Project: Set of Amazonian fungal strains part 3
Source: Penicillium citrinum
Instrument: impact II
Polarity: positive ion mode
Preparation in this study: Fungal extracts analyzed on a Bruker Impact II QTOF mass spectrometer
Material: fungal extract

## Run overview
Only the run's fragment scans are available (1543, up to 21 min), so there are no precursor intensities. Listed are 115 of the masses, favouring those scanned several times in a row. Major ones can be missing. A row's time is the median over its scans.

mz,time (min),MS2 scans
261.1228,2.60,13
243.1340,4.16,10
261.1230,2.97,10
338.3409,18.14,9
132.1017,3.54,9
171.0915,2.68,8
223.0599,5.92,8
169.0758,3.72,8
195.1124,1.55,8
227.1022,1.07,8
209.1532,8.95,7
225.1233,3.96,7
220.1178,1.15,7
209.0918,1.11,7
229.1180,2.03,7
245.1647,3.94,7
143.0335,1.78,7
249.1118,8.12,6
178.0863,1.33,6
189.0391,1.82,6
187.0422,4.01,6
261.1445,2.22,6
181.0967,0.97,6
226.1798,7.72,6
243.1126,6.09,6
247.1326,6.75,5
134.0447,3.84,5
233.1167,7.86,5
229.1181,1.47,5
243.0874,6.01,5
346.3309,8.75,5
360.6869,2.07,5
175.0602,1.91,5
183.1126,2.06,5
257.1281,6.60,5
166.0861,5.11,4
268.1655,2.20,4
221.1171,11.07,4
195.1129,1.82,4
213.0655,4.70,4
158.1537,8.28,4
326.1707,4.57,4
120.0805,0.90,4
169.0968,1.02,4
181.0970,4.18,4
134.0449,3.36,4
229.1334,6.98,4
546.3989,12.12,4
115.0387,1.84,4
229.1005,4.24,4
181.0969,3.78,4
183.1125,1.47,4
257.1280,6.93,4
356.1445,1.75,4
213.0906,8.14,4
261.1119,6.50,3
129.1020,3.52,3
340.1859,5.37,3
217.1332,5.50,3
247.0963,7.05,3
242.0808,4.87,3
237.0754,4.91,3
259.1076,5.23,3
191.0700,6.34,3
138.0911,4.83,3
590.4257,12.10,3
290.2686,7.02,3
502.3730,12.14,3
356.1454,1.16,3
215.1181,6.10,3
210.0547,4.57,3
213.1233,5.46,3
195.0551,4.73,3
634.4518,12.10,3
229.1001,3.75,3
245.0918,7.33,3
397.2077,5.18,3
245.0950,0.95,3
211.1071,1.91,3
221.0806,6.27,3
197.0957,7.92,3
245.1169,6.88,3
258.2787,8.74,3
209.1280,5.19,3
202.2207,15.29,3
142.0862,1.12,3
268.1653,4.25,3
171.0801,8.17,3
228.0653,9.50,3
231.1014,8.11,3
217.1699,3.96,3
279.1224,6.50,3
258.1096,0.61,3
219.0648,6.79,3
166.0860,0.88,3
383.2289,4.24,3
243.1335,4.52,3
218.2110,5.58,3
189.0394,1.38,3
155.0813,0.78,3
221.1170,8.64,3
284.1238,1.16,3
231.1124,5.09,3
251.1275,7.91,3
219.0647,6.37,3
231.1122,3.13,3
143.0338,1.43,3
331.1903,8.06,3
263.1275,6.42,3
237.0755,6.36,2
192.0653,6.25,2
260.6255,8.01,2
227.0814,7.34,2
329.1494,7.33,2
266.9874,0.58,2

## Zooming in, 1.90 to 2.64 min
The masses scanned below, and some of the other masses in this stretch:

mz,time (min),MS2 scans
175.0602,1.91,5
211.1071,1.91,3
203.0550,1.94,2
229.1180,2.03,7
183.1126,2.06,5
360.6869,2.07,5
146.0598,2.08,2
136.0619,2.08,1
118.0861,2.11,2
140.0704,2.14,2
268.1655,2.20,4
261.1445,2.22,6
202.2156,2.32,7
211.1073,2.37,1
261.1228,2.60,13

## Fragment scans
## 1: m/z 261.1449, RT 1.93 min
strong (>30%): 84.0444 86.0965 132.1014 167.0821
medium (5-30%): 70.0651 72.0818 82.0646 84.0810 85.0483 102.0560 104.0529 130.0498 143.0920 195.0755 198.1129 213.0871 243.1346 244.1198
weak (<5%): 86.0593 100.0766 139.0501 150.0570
[M+H]+ of C11H20N2O5; a weak lead is gamma-Glutamylleucine, CC(C)CC(NC(=O)CCC(N)C(=O)O)C(=O)O or something close to it.
Assigned peaks:
70.0651 C4H8N+
72.0818 C4H10N+
82.0646 C5H8N+
84.0444 C4H6NO+
84.0810 C5H10N+
86.0593 C4H8NO+
86.0965 C5H12N+
100.0766 C5H10NO+
102.0560 C4H8NO2+
130.0498 C5H8NO3+
132.1014 C6H14NO2+
139.0501 C6H7N2O2+
167.0821 C8H11N2O2+
195.0755 C9H11N2O3+
198.1129 C10H16NO3+ (CH5NO2 lost)
213.0871 C9H13N2O4+
243.1346 C11H19N2O4+ (H2O lost)
Structure candidates for C11H20N2O5 [M+H]+, most likely first:
gamma-Glutamylleucine, CC(C)CC(NC(=O)CCC(N)C(=O)O)C(=O)O 0.37
gamma-Glu-Ile, CCC(C)C(NC(=O)CCC(N)C(=O)O)C(=O)O 0.11
2-[[(4S)-4-amino-4-carboxybutanoyl]amino]hexanoic acid, CCCCC(NC(=O)CCC(N)C(=O)O)C(=O)O 0.03
not listed 0.49

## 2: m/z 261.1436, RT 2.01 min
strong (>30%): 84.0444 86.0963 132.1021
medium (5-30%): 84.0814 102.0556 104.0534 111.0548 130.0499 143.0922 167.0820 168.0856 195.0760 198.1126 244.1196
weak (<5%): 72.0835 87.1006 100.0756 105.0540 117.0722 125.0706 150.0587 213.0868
Tentative: gamma-Glutamylleucine (C11H20N2O5, [M+H]+), CC(C)CC(NC(=O)CCC(N)C(=O)O)C(=O)O, or a close isomer. Compound class: Organic acids and derivatives > Carboxylic acids and derivatives.
Assigned peaks:
84.0444 C4H6NO+
86.0963 C5H12N+
102.0556 C4H8NO2+
130.0499 C5H8NO3+
132.1021 C6H14NO2+
198.1126 C10H16NO3+ (CH5NO2 lost)
244.1196 C11H18NO5+ (NH3 lost)

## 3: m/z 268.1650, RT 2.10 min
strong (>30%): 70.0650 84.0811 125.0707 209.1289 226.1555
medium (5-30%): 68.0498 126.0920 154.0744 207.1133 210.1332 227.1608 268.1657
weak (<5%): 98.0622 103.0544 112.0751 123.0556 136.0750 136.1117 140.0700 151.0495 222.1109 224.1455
Tentative composition C13H22N3O3+.
Assigned peaks:
68.0498 C4H6N+
70.0650 C4H8N+
84.0811 C5H10N+
112.0751 C6H10NO+
123.0556 C6H7N2O+
125.0707 C6H9N2O+
126.0920 C7H12NO+
136.0750 C8H10NO+
151.0495 C7H7N2O2+
154.0744 C7H10N2O2+•
207.1133 C11H15N2O2+ (C2H7NO lost)
209.1289 C11H17N2O2+ (C2H5NO lost)
226.1555 C11H20N3O2+ (C2H2O lost)
268.1657 precursor
Structure candidates for C13H21N3O3 [M+H]+, most likely first:
CC(=O)NCCCCC1NC(=O)C2CCCN2C1=O (in silico) 0.14
not listed 0.86

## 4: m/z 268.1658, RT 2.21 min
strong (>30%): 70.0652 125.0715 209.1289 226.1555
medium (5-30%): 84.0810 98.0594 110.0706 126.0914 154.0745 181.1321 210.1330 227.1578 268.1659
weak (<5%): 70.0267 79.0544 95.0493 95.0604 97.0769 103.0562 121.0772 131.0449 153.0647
Tentative composition C13H22N3O3+.
Assigned peaks:
70.0652 C4H8N+
84.0810 C5H10N+
97.0769 C5H9N2+
98.0594 C5H8NO+
110.0706 C5H8N3+
125.0715 C6H9N2O+
126.0914 C7H12NO+
154.0745 C7H10N2O2+•
209.1289 C11H17N2O2+ (C2H5NO lost)
226.1555 C11H20N3O2+ (C2H2O lost)
268.1659 precursor
Structure candidates for C13H21N3O3 [M+H]+, most likely first:
CC(=O)NCCCCC1NC(=O)C2CCCN2C1=O (in silico) 0.14
not listed 0.86

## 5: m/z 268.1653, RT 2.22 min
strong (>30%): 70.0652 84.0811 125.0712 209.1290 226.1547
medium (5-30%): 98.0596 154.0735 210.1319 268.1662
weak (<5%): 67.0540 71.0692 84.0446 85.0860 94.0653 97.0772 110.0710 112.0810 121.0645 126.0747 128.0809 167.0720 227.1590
Tentative composition C13H22N3O3+.
Assigned peaks:
70.0652 C4H8N+
84.0446 C4H6NO+
84.0811 C5H10N+
98.0596 C5H8NO+
110.0710 C5H8N3+
125.0712 C6H9N2O+
128.0809 C5H10N3O+
154.0735 C7H10N2O2+•
209.1290 C11H17N2O2+ (C2H5NO lost)
226.1547 C11H20N3O2+ (C2H2O lost)
268.1662 precursor
Structure candidates for C13H21N3O3 [M+H]+, most likely first:
CC(=O)NCCCCC1NC(=O)C2CCCN2C1=O (in silico) 0.14
not listed 0.86

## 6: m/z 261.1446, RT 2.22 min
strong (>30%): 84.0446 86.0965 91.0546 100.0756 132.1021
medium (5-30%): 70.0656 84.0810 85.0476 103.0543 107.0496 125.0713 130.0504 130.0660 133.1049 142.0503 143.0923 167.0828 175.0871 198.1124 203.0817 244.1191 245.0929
[M+H]+ of C11H20N2O5; a weak lead is gamma-Glutamylleucine, CC(C)CC(NC(=O)CCC(N)C(=O)O)C(=O)O or something close to it. Likely class: Carboxylic acids and derivatives.
Assigned peaks:
70.0656 C4H8N+
84.0446 C4H6NO+
84.0810 C5H10N+
86.0965 C5H12N+
91.0546 C7H7+
100.0756 C5H10NO+
103.0543 C8H7+
107.0496 C7H7O+
125.0713 C6H9N2O+
130.0504 C5H8NO3+
130.0660 C9H8N+
132.1021 C6H14NO2+
142.0503 C6H8NO3+
175.0871 C10H11N2O+
198.1124 C10H16NO3+ (CH5NO2 lost)
244.1191 C11H18NO5+ (NH3 lost)

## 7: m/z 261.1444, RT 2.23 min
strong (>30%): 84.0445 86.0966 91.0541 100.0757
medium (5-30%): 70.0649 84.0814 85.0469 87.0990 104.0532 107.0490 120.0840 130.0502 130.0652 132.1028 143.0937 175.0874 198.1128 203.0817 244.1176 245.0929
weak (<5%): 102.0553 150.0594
[M+H]+ of C11H20N2O5; a weak lead is gamma-Glutamylleucine, CC(C)CC(NC(=O)CCC(N)C(=O)O)C(=O)O or something close to it. Likely class: Carboxylic acids and derivatives.
Assigned peaks:
70.0649 C4H8N+
84.0445 C4H6NO+
84.0814 C5H10N+
86.0966 C5H12N+
91.0541 C7H7+
100.0757 C5H10NO+
102.0553 C4H8NO2+
107.0490 C7H7O+
130.0502 C5H8NO3+
130.0652 C9H8N+
132.1028 C6H14NO2+
175.0874 C10H11N2O+
198.1128 C10H16NO3+ (CH5NO2 lost)
244.1176 C11H18NO5+ (NH3 lost)

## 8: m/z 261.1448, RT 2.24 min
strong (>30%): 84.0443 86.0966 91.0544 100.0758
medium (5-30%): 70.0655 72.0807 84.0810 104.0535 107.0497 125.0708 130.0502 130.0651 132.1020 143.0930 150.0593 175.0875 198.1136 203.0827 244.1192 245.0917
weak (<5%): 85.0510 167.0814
[M+H]+ of C11H20N2O5; a weak lead is gamma-Glutamylleucine, CC(C)CC(NC(=O)CCC(N)C(=O)O)C(=O)O or something close to it. Likely class: Carboxylic acids and derivatives.
Assigned peaks:
70.0655 C4H8N+
72.0807 C4H10N+
84.0443 C4H6NO+
84.0810 C5H10N+
86.0966 C5H12N+
91.0544 C7H7+
100.0758 C5H10NO+
107.0497 C7H7O+
125.0708 C6H9N2O+
130.0502 C5H8NO3+
130.0651 C9H8N+
132.1020 C6H14NO2+
167.0814 C8H11N2O2+
175.0875 C10H11N2O+
198.1136 C10H16NO3+ (CH5NO2 lost)
244.1192 C11H18NO5+ (NH3 lost)

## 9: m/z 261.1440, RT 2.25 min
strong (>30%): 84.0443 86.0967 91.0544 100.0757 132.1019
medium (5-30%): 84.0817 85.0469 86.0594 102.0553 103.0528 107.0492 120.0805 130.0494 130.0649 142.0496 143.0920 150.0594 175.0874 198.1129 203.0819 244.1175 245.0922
[M+H]+ of C11H20N2O5; a weak lead is gamma-Glutamylleucine, CC(C)CC(NC(=O)CCC(N)C(=O)O)C(=O)O or something close to it. Likely class: Carboxylic acids and derivatives.
Assigned peaks:
84.0443 C4H6NO+
84.0817 C5H10N+
86.0594 C4H8NO+
86.0967 C5H12N+
91.0544 C7H7+
100.0757 C5H10NO+
102.0553 C4H8NO2+
107.0492 C7H7O+
120.0805 C8H10N+
130.0494 C5H8NO3+
130.0649 C9H8N+
132.1019 C6H14NO2+
142.0496 C6H8NO3+
175.0874 C10H11N2O+
198.1129 C10H16NO3+ (CH5NO2 lost)
244.1175 C11H18NO5+ (NH3 lost)

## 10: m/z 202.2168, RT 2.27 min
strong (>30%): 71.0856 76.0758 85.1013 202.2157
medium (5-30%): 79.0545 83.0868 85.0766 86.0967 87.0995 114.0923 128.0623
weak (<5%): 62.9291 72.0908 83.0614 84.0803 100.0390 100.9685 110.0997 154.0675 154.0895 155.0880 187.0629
C12H28NO+; most likely C12H27NO as [M+H]+. No structure assigned.
Assigned peaks:
71.0856 C5H11+
76.0758 C3H10NO+
84.0803 C5H10N+
85.1013 C6H13+
86.0967 C5H12N+
202.2157 precursor

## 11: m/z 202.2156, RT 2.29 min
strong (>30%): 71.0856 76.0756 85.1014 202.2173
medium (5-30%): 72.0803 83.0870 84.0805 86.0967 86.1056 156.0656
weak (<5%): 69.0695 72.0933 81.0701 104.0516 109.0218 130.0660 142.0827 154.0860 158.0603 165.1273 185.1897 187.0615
C12H28NO+; most likely C12H27NO as [M+H]+. No structure assigned.
Assigned peaks:
69.0695 C5H9+
71.0856 C5H11+
72.0803 C4H10N+
76.0756 C3H10NO+
81.0701 C6H9+
84.0805 C5H10N+
85.1014 C6H13+
86.0967 C5H12N+
185.1897 C12H25O+ (NH3 lost)
202.2173 precursor

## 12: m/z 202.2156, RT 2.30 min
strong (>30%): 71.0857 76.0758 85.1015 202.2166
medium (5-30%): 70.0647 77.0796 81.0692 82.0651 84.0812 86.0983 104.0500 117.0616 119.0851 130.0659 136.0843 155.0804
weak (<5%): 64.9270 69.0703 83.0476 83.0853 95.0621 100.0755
C12H28NO+; most likely C12H27NO as [M+H]+. No structure assigned.
Assigned peaks:
69.0703 C5H9+
70.0647 C4H8N+
71.0857 C5H11+
76.0758 C3H10NO+
81.0692 C6H9+
83.0853 C6H11+
84.0812 C5H10N+
85.1015 C6H13+
202.2166 precursor

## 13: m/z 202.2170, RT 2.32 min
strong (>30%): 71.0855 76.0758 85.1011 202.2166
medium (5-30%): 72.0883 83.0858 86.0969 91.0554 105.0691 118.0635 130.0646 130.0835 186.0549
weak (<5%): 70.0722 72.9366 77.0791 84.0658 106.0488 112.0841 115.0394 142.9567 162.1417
C12H28NO+; most likely C12H27NO as [M+H]+. No structure assigned.
Assigned peaks:
71.0855 C5H11+
76.0758 C3H10NO+
83.0858 C6H11+
85.1011 C6H13+
86.0969 C5H12N+
202.2166 precursor

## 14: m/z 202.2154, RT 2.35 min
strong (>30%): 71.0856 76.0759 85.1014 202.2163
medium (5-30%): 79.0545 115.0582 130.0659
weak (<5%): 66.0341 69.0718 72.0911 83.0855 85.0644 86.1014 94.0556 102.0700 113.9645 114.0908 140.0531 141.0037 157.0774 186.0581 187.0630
C12H28NO+; most likely C12H27NO as [M+H]+. No structure assigned.
Assigned peaks:
71.0856 C5H11+
76.0759 C3H10NO+
85.0644 C5H9O+
85.1014 C6H13+
202.2163 precursor

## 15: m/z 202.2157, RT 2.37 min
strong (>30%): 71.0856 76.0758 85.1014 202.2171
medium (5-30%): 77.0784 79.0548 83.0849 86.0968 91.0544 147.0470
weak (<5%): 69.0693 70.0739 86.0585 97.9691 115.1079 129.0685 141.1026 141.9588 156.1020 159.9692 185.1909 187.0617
C12H28NO+; most likely C12H27NO as [M+H]+. No structure assigned.
Assigned peaks:
71.0856 C5H11+
76.0758 C3H10NO+
83.0849 C6H11+
85.1014 C6H13+
86.0968 C5H12N+
185.1909 C12H25O+ (NH3 lost)
202.2171 precursor

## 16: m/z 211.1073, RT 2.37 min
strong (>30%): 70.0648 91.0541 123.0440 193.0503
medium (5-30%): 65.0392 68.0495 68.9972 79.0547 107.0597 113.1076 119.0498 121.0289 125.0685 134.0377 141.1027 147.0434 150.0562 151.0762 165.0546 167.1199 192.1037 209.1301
Tentative composition C10H15N2O3+. This spectrum alone may not be enough to confirm it.
Assigned peaks:
65.0392 C5H5+
68.0495 C4H6N+
68.9972 C3HO2+
70.0648 C4H8N+
79.0547 C6H7+
91.0541 C7H7+
107.0597 C6H7N2+
113.1076 C6H13N2+ (C4H2O3 lost)
119.0498 C8H7O+ (C2H8N2O2 lost)
121.0289 C7H5O2+ (C3H10N2O lost)
123.0440 C7H7O2+ (C3H8N2O lost)
141.1027 C7H13N2O+ (C3H2O2 lost)
147.0434 C9H7O2+
151.0762 C9H11O2+ (CH4N2O lost)
165.0546 C9H9O3+ (CH6N2 lost)

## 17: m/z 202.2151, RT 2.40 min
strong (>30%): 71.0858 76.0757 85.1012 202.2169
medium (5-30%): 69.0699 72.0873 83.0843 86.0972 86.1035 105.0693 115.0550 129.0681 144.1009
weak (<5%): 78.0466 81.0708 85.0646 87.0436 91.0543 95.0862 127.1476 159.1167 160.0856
C12H28NO+; most likely C12H27NO as [M+H]+. No structure assigned.
Assigned peaks:
69.0699 C5H9+
71.0858 C5H11+
76.0757 C3H10NO+
85.0646 C5H9O+
85.1012 C6H13+
86.0972 C5H12N+
127.1476 C9H19+ (C3H9NO lost)
202.2169 precursor

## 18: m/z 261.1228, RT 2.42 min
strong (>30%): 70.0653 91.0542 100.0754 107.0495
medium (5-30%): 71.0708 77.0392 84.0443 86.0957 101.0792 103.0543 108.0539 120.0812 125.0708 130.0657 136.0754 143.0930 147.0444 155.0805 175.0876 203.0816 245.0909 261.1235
Likely cyclo(tyrosyl-prolyl), O=C1NC(Cc2ccc(O)cc2)C(=O)N2CCCC12 or a close isomer (C14H16N2O3, [M+H]+). Likely class: Carboxylic acids and derivatives.
Assigned peaks:
70.0653 C4H8N+
77.0392 C6H5+
84.0443 C4H6NO+
86.0957 C5H12N+
91.0542 C7H7+
100.0754 C5H10NO+
103.0543 C8H7+
107.0495 C7H7O+
120.0812 C8H10N+
125.0708 C6H9N2O+
130.0657 C9H8N+
136.0754 C8H10NO+
147.0444 C9H7O2+
175.0876 C10H11N2O+ (C4H6O2 lost)
203.0816 C11H11N2O2+ (C3H6O lost)
245.0909 C13H13N2O3+ (CH4 lost)
261.1235 precursor

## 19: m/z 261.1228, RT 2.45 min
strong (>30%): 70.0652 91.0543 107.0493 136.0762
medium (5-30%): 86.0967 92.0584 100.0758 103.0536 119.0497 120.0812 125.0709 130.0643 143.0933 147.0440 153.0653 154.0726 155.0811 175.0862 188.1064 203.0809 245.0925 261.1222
C14H16N2O3, [M+H]+: cyclo(tyrosyl-prolyl) or an isomer (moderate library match). O=C1NC(Cc2ccc(O)cc2)C(=O)N2CCCC12. Class: Organic acids and derivatives > Carboxylic acids and derivatives.
Assigned peaks:
70.0652 C4H8N+
91.0543 C7H7+
107.0493 C7H7O+
119.0497 C8H7O+
125.0709 C6H9N2O+
136.0762 C8H10NO+
147.0440 C9H7O2+
153.0653 C7H9N2O2+
155.0811 C7H11N2O2+
188.1064 C12H14NO+ (C2H3NO2 lost)
261.1222 precursor

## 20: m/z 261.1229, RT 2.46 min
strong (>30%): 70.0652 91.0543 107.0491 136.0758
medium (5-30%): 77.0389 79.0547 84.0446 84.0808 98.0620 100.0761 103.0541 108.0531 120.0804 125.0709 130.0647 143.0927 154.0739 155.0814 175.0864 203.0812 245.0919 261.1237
Formula C14H16N2O3, ion [M+H]+. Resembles cyclo(tyrosyl-prolyl) (O=C1NC(Cc2ccc(O)cc2)C(=O)N2CCCC12) but not peak for peak; possibly an isomer. Belongs to Carboxylic acids and derivatives.
Assigned peaks:
70.0652 C4H8N+
77.0389 C6H5+
79.0547 C6H7+
91.0543 C7H7+
107.0491 C7H7O+
125.0709 C6H9N2O+
136.0758 C8H10NO+
154.0739 C7H10N2O2+•
155.0814 C7H11N2O2+
261.1237 precursor

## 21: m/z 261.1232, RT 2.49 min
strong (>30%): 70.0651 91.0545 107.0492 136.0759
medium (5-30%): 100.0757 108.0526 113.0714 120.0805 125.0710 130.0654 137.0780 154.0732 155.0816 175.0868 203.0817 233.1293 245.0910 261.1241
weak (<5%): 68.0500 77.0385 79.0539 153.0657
Level 3: C14H16N2O3 | [M+H]+ | cyclo(tyrosyl-prolyl) or isomer | O=C1NC(Cc2ccc(O)cc2)C(=O)N2CCCC12. Class: Carboxylic acids and derivatives.
Assigned peaks:
70.0651 C4H8N+
77.0385 C6H5+
79.0539 C6H7+
91.0545 C7H7+
107.0492 C7H7O+
113.0714 C5H9N2O+
125.0710 C6H9N2O+
136.0759 C8H10NO+
153.0657 C7H9N2O2+
155.0816 C7H11N2O2+
233.1293 C13H17N2O2+ (CO lost)
261.1241 precursor

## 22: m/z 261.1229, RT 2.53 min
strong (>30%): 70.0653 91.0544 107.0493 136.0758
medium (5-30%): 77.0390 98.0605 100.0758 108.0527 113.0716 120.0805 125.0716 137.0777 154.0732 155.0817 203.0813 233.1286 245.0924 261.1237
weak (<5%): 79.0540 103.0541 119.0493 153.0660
Tentative: cyclo(tyrosyl-prolyl) (C14H16N2O3, [M+H]+), O=C1NC(Cc2ccc(O)cc2)C(=O)N2CCCC12, or a close isomer. Compound class: Carboxylic acids and derivatives.
Assigned peaks:
70.0653 C4H8N+
77.0390 C6H5+
79.0540 C6H7+
91.0544 C7H7+
98.0605 C5H8NO+
107.0493 C7H7O+
113.0716 C5H9N2O+
119.0493 C8H7O+
125.0716 C6H9N2O+
136.0758 C8H10NO+
153.0660 C7H9N2O2+
154.0732 C7H10N2O2+•
155.0817 C7H11N2O2+
233.1286 C13H17N2O2+ (CO lost)
261.1237 precursor

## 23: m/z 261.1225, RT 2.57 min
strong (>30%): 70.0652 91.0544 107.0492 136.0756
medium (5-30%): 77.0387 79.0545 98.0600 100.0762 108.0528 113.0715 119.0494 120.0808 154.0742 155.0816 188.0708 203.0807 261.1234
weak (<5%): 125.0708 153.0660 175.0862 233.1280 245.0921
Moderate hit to cyclo(tyrosyl-prolyl), O=C1NC(Cc2ccc(O)cc2)C(=O)N2CCCC12; C14H16N2O3 as [M+H]+. The formula is firmer than the structure. Belongs to Carboxylic acids and derivatives.
Assigned peaks:
70.0652 C4H8N+
77.0387 C6H5+
79.0545 C6H7+
91.0544 C7H7+
98.0600 C5H8NO+
107.0492 C7H7O+
113.0715 C5H9N2O+
119.0494 C8H7O+
125.0708 C6H9N2O+
136.0756 C8H10NO+
153.0660 C7H9N2O2+
155.0816 C7H11N2O2+
233.1280 C13H17N2O2+ (CO lost)
261.1234 precursor

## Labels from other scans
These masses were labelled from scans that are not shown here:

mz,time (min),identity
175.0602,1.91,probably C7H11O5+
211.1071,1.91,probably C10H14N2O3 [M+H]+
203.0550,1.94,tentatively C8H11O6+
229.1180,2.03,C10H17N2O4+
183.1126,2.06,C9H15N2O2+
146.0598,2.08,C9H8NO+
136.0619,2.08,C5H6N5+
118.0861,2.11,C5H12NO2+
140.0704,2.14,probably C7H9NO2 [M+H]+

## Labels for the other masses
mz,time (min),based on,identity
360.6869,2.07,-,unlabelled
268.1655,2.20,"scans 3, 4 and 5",tentatively C13H22N3O3+
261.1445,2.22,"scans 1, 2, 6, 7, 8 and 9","tentatively gamma-Glutamylleucine or an isomer, C11H20N2O5 [M+H]+"
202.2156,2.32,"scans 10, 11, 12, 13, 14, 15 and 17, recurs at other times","probably C12H27NO [M+H]+ (perhaps background, or a peak's tail)"
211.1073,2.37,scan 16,tentatively C10H15N2O3+
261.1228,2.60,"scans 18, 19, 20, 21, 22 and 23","likely cyclo(tyrosyl-prolyl) or an isomer, C14H16N2O3 [M+H]+"